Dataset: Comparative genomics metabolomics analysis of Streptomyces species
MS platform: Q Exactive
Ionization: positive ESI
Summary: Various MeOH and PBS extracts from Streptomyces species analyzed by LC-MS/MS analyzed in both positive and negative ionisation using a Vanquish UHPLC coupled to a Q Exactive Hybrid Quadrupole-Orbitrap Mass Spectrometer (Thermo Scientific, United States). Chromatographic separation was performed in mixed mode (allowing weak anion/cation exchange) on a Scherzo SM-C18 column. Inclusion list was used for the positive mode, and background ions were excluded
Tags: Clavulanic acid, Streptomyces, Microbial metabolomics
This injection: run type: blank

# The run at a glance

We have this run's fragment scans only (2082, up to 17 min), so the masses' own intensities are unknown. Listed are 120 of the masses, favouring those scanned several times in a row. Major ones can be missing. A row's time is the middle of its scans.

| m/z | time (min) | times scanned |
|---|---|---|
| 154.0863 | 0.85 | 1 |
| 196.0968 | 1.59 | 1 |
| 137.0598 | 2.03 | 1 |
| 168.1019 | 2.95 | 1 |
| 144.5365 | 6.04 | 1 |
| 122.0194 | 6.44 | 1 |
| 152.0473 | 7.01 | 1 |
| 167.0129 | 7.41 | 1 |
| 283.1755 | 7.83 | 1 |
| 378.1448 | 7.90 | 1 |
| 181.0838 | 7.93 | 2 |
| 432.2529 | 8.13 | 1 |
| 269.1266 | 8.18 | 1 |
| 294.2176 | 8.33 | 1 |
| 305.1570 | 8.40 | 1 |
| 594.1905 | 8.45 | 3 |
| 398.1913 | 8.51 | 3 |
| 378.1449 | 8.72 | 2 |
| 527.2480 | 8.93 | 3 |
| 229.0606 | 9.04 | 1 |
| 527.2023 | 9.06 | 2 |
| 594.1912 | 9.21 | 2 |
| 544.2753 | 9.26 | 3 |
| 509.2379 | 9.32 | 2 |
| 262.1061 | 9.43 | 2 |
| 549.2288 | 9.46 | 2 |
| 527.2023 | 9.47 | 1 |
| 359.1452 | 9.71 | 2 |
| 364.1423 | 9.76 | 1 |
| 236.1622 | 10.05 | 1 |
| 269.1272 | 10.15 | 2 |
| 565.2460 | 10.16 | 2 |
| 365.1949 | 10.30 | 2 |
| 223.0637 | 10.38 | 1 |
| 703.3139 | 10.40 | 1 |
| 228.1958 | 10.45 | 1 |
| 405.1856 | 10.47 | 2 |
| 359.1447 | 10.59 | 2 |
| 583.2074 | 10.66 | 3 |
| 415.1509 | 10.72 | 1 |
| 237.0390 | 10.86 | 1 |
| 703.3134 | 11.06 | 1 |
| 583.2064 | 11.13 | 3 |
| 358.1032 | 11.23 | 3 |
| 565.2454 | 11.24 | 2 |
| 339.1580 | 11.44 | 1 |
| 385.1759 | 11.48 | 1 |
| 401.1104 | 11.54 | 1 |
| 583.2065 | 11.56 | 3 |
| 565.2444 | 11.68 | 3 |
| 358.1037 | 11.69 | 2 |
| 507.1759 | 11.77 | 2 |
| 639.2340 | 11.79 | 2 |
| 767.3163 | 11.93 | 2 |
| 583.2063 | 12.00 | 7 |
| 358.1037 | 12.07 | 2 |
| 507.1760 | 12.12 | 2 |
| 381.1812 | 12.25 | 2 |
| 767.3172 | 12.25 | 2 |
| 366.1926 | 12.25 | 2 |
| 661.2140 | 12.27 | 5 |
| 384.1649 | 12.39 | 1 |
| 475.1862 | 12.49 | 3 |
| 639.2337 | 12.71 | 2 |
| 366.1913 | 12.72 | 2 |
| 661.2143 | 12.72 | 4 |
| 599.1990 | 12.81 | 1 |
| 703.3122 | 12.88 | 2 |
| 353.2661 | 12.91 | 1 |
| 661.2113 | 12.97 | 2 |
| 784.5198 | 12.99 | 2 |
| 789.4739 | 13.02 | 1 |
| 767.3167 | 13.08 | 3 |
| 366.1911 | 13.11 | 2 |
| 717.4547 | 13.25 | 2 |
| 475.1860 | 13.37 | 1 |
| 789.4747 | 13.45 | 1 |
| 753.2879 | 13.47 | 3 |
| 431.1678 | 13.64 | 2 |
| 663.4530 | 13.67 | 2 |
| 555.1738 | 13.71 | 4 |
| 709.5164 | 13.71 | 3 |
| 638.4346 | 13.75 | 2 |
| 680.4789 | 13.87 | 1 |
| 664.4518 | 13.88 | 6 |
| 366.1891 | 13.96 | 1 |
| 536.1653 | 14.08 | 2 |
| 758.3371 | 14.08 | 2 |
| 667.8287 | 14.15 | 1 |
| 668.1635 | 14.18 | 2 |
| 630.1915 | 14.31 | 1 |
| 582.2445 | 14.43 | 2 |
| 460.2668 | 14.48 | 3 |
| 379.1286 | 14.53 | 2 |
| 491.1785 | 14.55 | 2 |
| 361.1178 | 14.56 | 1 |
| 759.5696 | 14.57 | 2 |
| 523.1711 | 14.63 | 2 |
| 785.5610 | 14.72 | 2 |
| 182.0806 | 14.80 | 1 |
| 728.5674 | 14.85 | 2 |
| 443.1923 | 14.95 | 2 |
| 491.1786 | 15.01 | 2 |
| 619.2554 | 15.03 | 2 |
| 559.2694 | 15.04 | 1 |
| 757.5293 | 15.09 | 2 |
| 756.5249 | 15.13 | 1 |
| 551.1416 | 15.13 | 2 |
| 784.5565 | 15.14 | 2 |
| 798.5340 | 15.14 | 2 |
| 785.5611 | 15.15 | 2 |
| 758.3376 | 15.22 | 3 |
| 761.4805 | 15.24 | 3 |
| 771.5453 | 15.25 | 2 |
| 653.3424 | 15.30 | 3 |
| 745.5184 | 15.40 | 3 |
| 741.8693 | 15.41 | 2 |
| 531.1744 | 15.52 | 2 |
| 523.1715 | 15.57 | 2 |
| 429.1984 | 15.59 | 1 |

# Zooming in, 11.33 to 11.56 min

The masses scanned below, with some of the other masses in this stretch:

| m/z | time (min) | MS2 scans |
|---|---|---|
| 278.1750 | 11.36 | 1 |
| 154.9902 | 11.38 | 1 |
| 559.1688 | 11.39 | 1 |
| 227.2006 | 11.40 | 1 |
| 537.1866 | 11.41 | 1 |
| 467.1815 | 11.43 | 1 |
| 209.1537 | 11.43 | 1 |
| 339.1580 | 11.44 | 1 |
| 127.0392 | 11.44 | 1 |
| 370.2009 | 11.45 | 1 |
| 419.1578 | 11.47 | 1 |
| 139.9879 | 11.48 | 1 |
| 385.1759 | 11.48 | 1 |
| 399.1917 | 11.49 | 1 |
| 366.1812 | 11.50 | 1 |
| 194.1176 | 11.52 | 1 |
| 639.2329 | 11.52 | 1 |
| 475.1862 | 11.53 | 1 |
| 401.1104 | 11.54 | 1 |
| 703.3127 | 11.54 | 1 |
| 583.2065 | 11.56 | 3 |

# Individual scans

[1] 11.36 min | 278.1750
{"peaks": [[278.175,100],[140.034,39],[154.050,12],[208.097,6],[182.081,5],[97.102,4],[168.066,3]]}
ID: Putatively 2-hydroxy-6,6a,8,10-tetramethyl-6,7,8,9,10,10a-hexahydroisochromeno[4,3-c]pyridin-1-one (C16H23NO3, [M+H]+): CC1CC(C)C2c3c(ccn(O)c3=O)OC(C)C2(C)C1 Isomers are not excluded.
Assigned peaks: 140.034 = C6H6NO3+; 154.050 = C7H8NO3+; 168.066 = C8H10NO3+; 182.081 = C9H12NO3+ (loss of C7H12); 208.097 = C11H14NO3+ (loss of C5H10); 278.175 = C16H24NO3+ precursor

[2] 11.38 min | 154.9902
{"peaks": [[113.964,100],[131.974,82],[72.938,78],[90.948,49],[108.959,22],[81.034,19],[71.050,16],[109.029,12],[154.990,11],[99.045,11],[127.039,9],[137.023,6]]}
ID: Likely inorganic or metal-containing ion.

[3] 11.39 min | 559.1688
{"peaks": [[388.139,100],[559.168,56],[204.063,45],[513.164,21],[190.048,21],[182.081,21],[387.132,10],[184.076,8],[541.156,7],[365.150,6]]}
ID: Mass differences fit CH2O2 to 513.164. Ranked ion formulas (unconfirmed): C23H32N2O12P+, score 0.22. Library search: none.

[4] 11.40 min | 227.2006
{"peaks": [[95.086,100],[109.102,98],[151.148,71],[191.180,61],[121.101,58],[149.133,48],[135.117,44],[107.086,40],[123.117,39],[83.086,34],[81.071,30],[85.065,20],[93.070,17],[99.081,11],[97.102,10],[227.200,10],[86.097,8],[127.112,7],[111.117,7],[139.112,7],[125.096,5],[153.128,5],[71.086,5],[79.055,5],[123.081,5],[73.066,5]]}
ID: Ion C14H27O2+, likely [M+H]+ of C14H26O2; structure open.
Assigned peaks: 71.086 = C5H11+; 73.066 = C4H9O+; 79.055 = C6H7+; 81.071 = C6H9+; 83.086 = C6H11+; 85.065 = C5H9O+; 93.070 = C7H9+; 95.086 = C7H11+; 97.102 = C7H13+; 99.081 = C6H11O+; 107.086 = C8H11+; 109.102 = C8H13+; 111.117 = C8H15+; 121.101 = C9H13+; 123.081 = C8H11O+; 123.117 = C9H15+; 125.096 = C8H13O+; 127.112 = C8H15O+; 139.112 = C9H15O+ (loss of C5H12O); 149.133 = C11H17+; 151.148 = C11H19+ (loss of C3H8O2); 153.128 = C10H17O+ (loss of C4H10O); 191.180 = C14H23+ (loss of 2 H2O); 227.200 = C14H27O2+ precursor

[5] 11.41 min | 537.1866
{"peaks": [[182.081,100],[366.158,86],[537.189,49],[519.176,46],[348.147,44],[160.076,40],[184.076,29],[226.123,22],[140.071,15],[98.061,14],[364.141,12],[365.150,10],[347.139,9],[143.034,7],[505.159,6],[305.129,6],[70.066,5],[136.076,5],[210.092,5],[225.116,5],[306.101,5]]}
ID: Mass differences fit H2O to 519.176. Ranked ion formulas (unconfirmed): C28H29N2O9+, score 0.66. Top candidate: [M+H]+ of C28H28N2O9. Assuming C28H29N2O9+: peaks explained: 519.176 C28H27N2O8+, 365.150 C21H21N2O4+, 364.141 C18H22NO7+, 347.139 C21H19N2O3+, 305.129 C19H17N2O2+, 226.123 C15H16NO+, 210.092 C14H12NO+, 184.076 C12H10NO+, 182.081 C9H12NO3+, 160.076 C10H10NO+, 143.034 C6H7O4+, 140.071 C7H10NO2+, 136.076 C8H10NO+, 98.061 C5H8NO+, 70.066 C4H8N+. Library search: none.

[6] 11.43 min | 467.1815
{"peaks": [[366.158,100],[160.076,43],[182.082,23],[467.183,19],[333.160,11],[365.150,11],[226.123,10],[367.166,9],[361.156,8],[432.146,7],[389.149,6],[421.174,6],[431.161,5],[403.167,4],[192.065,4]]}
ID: C25H27N2O7+ fits the precursor's mass; [M+H]+ of C25H26N2O7. Structure not assigned.
Assigned peaks: 160.076 = C10H10NO+; 182.082 = C9H12NO3+; 192.065 = C10H10NO3+; 226.123 = C15H16NO+; 333.160 = C21H21N2O2+; 361.156 = C22H21N2O3+; 365.150 = C21H21N2O4+; 366.158 = C21H22N2O4+•; 367.166 = C21H23N2O4+; 403.167 = C24H23N2O4+ (loss of CH2O2 + H2O); 431.161 = C25H23N2O5+ (loss of 2 H2O); 432.146 = C25H22NO6+ (loss of H2O + NH3); 467.183 = C25H27N2O7+ precursor

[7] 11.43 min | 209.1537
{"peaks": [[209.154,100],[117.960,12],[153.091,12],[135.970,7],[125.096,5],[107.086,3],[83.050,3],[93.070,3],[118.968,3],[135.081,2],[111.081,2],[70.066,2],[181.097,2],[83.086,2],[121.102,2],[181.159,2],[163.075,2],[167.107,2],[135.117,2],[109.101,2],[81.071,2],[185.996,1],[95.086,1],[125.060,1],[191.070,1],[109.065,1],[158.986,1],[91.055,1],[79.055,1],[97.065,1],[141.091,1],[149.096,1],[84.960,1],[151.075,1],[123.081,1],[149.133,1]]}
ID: Mass differences fit CO to 181.159, C3H6 to 167.107, C4H8 to 153.091. By mass alone: 149.133 C11H17+, 141.091 C8H13O2+, 135.117 C10H15+, 135.081 C9H11O+, 125.096 C8H13O+, 125.060 C7H9O2+, 123.081 C8H11O+, 121.102 C9H13+, 111.081 C7H11O+, 109.101 C8H13+, 109.065 C7H9O+, 107.086 C8H11+, 97.065 C6H9O+, 95.086 C7H11+, 93.070 C7H9+, 91.055 C7H7+, 83.086 C6H11+, 83.050 C5H7O+, 81.071 C6H9+, 79.055 C6H7+. No formula scored well. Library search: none.

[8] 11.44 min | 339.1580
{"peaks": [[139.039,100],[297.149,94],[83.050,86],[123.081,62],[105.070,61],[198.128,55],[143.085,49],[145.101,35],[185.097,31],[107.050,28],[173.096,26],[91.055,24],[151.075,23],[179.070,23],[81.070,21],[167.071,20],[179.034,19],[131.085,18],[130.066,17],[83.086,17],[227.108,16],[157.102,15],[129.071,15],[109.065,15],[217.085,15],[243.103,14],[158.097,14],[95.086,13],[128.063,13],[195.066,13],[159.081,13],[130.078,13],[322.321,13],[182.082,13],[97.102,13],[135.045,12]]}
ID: Mass differences fit C2H2O to 297.149. By mass alone: 167.071 C9H11O3+, 158.097 C11H12N+, 157.102 C12H13+, 145.101 C11H13+, 143.085 C11H11+, 139.039 C7H7O3+, 130.066 C9H8N+, 129.071 C10H9+, 123.081 C8H11O+, 109.065 C7H9O+, 107.050 C7H7O+, 105.070 C8H9+, 97.102 C7H13+, 95.086 C7H11+, 91.055 C7H7+, 83.086 C6H11+, 83.050 C5H7O+, 81.070 C6H9+. Ranked ion formulas (unconfirmed): C21H23O4+, score 0.17. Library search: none.

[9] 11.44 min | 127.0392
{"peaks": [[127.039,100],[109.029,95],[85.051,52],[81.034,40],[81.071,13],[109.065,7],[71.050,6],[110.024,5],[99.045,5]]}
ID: Ion formula C6H7O3+; adduct and structure open.
Assigned peaks: 71.050 = C4H7O+ (loss of C2O2); 81.034 = C5H5O+ (loss of CH2O2); 99.045 = C5H7O2+ (loss of CO); 109.029 = C6H5O2+ (loss of H2O); 127.039 = C6H7O3+ precursor

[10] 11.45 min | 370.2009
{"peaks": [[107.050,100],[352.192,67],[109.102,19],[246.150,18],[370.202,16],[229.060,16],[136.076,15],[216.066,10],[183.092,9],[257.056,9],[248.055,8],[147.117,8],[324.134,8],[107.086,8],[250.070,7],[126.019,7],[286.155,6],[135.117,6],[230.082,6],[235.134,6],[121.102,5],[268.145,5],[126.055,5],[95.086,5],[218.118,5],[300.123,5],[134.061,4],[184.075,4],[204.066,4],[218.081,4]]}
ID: Ion formula C22H28NO4+; adduct and structure open.
Assigned peaks: 95.086 = C7H11+; 107.050 = C7H7O+; 107.086 = C8H11+; 109.102 = C8H13+; 121.102 = C9H13+; 126.019 = C5H4NO3+; 126.055 = C6H8NO2+; 134.061 = C8H8NO+; 135.117 = C10H15+; 136.076 = C8H10NO+; 147.117 = C11H15+; 204.066 = C11H10NO3+; 216.066 = C12H10NO3+; 218.081 = C12H12NO3+; 218.118 = C13H16NO2+; 230.082 = C13H12NO3+; 235.134 = C14H19O3+; 246.150 = C15H20NO2+; 300.123 = C17H18NO4+ (loss of C5H10); 352.192 = C22H26NO3+ (loss of H2O); 370.202 = C22H28NO4+ precursor

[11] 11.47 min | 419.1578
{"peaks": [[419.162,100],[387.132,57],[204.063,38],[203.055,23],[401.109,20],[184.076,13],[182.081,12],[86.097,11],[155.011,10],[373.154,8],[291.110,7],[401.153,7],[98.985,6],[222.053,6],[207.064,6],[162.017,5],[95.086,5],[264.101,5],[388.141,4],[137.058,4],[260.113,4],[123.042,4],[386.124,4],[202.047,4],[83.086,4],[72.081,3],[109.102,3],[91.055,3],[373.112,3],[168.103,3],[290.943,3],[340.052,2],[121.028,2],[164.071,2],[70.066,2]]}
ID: Mass differences fit CH4O to 387.132, CH2O2 to 373.154. Ranked ion formulas (unconfirmed): C17H28N2O8P+, score 0.53. Top candidate: [M+H]+ of C17H27N2O8P. Assuming C17H28N2O8P+: assigned ions: 387.132 C16H24N2O7P+, 373.154 C16H26N2O6P+, 291.110 C11H20N2O5P+, 264.101 C10H19NO5P+, 222.053 C7H13NO5P+, 204.063 C4H15NO6P+, 202.047 C4H13NO6P+, 184.076 C12H10NO+, 182.081 C9H12NO3+, 168.103 C9H14NO2+, 164.071 C9H10NO2+, 162.017 CH9NO6P+, 155.011 C3H8O5P+, 121.028 C7H5O2+, 109.102 C8H13+, 98.985 H4O4P+, 95.086 C7H11+, 91.055 C7H7+, 86.097 C5H12N+, 83.086 C6H11+, 72.081 C4H10N+, 70.066 C4H8N+. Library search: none.

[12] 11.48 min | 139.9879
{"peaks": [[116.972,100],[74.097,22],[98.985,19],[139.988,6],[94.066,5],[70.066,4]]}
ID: Likely inorganic or metal-containing ion.

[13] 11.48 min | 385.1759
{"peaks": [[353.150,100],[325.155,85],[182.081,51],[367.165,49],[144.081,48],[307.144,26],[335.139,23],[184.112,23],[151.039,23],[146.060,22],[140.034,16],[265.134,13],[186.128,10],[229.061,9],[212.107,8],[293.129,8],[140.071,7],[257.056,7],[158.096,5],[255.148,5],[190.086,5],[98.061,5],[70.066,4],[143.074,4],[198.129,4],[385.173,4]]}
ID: Ion C21H25N2O5+, likely [M+H]+ of C21H24N2O5; structure open.
Assigned peaks: 70.066 = C4H8N+; 98.061 = C5H8NO+; 140.034 = C6H6NO3+; 140.071 = C7H10NO2+; 144.081 = C10H10N+; 146.060 = C9H8NO+; 151.039 = C8H7O3+; 158.096 = C11H12N+; 182.081 = C9H12NO3+; 184.112 = C13H14N+; 186.128 = C13H16N+; 190.086 = C11H12NO2+; 198.129 = C14H16N+; 212.107 = C14H14NO+; 229.061 = C12H9N2O3+; 257.056 = C13H9N2O4+; 265.134 = C17H17N2O+; 293.129 = C18H17N2O2+ (loss of C3H8O3); 307.144 = C19H19N2O2+ (loss of C2H6O3); 325.155 = C19H21N2O3+ (loss of C2H4O2); 335.139 = C20H19N2O3+; 353.150 = C20H21N2O4+ (loss of CH4O); 367.165 = C21H23N2O4+ (loss of H2O); 385.173 = C21H25N2O5+ precursor

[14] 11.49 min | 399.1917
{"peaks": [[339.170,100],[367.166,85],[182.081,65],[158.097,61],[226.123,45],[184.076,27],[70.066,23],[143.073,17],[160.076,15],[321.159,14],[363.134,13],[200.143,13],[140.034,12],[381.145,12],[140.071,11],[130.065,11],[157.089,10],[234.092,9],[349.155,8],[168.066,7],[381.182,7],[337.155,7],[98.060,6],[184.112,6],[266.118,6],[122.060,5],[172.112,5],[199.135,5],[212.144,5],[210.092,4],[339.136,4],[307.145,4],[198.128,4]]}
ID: Formula C22H26N2O5 ([M+H]+), rings plus double bonds: 11. No structure assigned.
Assigned peaks: 70.066 = C4H8N+; 98.060 = C5H8NO+; 122.060 = C7H8NO+; 130.065 = C9H8N+; 140.034 = C6H6NO3+; 140.071 = C7H10NO2+; 143.073 = C10H9N+•; 158.097 = C11H12N+; 160.076 = C10H10NO+; 168.066 = C8H10NO3+; 172.112 = C12H14N+; 182.081 = C9H12NO3+; 184.076 = C12H10NO+; 184.112 = C13H14N+; 198.128 = C14H16N+; 200.143 = C14H18N+; 210.092 = C14H12NO+; 212.144 = C15H18N+; 226.123 = C15H16NO+; 234.092 = C16H12NO+; 266.118 = C17H16NO2+; 307.145 = C19H19N2O2+ (loss of C3H8O3); 321.159 = C17H23NO5+•; 337.155 = C20H21N2O3+ (loss of C2H6O2); 339.136 = C19H19N2O4+ (loss of C3H8O); 339.170 = C20H23N2O3+ (loss of C2H4O2); 349.155 = C21H21N2O3+; 367.166 = C21H23N2O4+ (loss of CH4O); 381.182 = C22H25N2O4+ (loss of H2O)

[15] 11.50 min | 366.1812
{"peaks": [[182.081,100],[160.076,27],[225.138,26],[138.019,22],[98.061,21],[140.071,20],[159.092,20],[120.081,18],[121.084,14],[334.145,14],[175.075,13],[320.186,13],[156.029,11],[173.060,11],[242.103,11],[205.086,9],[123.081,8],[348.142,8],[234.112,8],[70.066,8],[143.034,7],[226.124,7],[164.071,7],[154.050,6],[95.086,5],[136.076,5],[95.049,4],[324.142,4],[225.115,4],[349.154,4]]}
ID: By mass alone: 159.092 C10H11N2+, 154.050 C7H8NO3+, 143.034 C6H7O4+, 140.071 C7H10NO2+, 123.081 C8H11O+, 120.081 C8H10N+, 98.061 C5H8NO+, 95.086 C7H11+, 70.066 C4H8N+. Ranked ion formulas (unconfirmed): C13H28N5O5S+, score 0.43. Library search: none.

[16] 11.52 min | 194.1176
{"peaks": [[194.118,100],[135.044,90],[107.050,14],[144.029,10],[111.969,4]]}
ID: Tentatively (4-carboxyphenyl)methyl-trimethylazanium, C[N+](C)(C)Cc1ccc(C(=O)O)cc1 or a related isomer (C11H16NO2, [M]+).
Assigned peaks: 107.050 = C7H7O+ (loss of C4H9NO); 135.044 = C8H7O2+ (loss of C3H9N); 194.118 = C11H16NO2+ precursor
Chance of each structure for C11H16NO2 [M]+: 48% (4-carboxyphenyl)methyl-trimethylazanium, C[N+](C)(C)Cc1ccc(C(=O)O)cc1; 6% (3-carboxyphenyl)methyl-trimethylazanium, C[N+](C)(C)Cc1cccc(C(=O)O)c1; 46% not listed

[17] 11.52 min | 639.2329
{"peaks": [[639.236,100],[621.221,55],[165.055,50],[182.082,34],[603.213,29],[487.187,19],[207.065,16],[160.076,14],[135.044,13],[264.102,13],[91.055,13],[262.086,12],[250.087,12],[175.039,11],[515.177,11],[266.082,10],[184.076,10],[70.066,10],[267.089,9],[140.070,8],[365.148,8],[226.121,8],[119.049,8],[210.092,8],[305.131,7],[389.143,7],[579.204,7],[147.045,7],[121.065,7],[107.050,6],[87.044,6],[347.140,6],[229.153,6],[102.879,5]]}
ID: Mass differences fit 2 H2O to 603.213. By mass alone: 121.065 C8H9O+, 107.050 C7H7O+, 91.055 C7H7+, 87.044 C4H7O2+, 70.066 C4H8N+. No formula scored well. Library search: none.

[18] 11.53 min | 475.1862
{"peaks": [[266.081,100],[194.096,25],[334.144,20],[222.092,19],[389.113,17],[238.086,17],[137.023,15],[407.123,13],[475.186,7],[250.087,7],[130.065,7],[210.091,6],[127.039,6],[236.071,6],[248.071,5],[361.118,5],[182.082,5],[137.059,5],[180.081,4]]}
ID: Ion C27H27N2O6+, likely [M+H]+ of C27H26N2O6; structure open.
Assigned peaks: 127.039 = C6H7O3+; 130.065 = C9H8N+; 137.023 = C7H5O3+; 137.059 = C8H9O2+; 180.081 = C13H10N+; 182.082 = C9H12NO3+; 194.096 = C14H12N+; 210.091 = C14H12NO+; 222.092 = C15H12NO+; 236.071 = C15H10NO2+; 238.086 = C15H12NO2+; 248.071 = C16H10NO2+; 250.087 = C16H12NO2+; 266.081 = C16H12NO3+; 334.144 = C21H20NO3+; 361.118 = C21H17N2O4+; 389.113 = C22H17N2O5+ (loss of C5H10O); 407.123 = C22H19N2O6+ (loss of C5H8); 475.186 = C27H27N2O6+ precursor

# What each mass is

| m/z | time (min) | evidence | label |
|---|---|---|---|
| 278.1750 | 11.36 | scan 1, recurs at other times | putatively 2-hydroxy-6,6a,8,10-tetramethyl-6,7,8,9,10,10a-hexahydroisochromeno[4,3-c]pyridin-1-one, C16H23NO3 [M+H]+ (perhaps background, or a peak's tail) |
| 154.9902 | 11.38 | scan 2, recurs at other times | probably an inorganic or metal-containing ion (perhaps background, or a peak's tail) |
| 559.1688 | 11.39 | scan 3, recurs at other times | unknown (perhaps background, or a peak's tail) |
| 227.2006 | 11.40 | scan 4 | probably C14H26O2 [M+H]+ |
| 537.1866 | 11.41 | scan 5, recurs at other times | unknown (perhaps background, or a peak's tail) |
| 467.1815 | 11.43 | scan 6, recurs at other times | probably C25H26N2O7 [M+H]+ (perhaps background, or a peak's tail) |
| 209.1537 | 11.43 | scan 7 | unknown |
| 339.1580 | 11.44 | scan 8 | unknown |
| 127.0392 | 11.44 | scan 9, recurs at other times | C6H7O3+ (perhaps background, or a peak's tail) |
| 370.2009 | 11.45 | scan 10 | C22H28NO4+ |
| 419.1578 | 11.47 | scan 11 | unknown |
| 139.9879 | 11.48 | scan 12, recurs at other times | probably an inorganic or metal-containing ion (perhaps background, or a peak's tail) |
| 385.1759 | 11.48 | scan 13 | probably C21H24N2O5 [M+H]+ |
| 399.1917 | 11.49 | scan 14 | probably C22H26N2O5 [M+H]+ |
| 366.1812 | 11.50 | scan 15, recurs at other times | unknown (perhaps background, or a peak's tail) |
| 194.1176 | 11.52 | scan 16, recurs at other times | tentatively (4-carboxyphenyl)methyl-trimethylazanium or an isomer, C11H16NO2 [M]+, usually a lab contaminant (perhaps background, or a peak's tail) |
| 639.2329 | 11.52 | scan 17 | unknown |
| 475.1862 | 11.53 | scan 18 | probably C27H26N2O6 [M+H]+ |
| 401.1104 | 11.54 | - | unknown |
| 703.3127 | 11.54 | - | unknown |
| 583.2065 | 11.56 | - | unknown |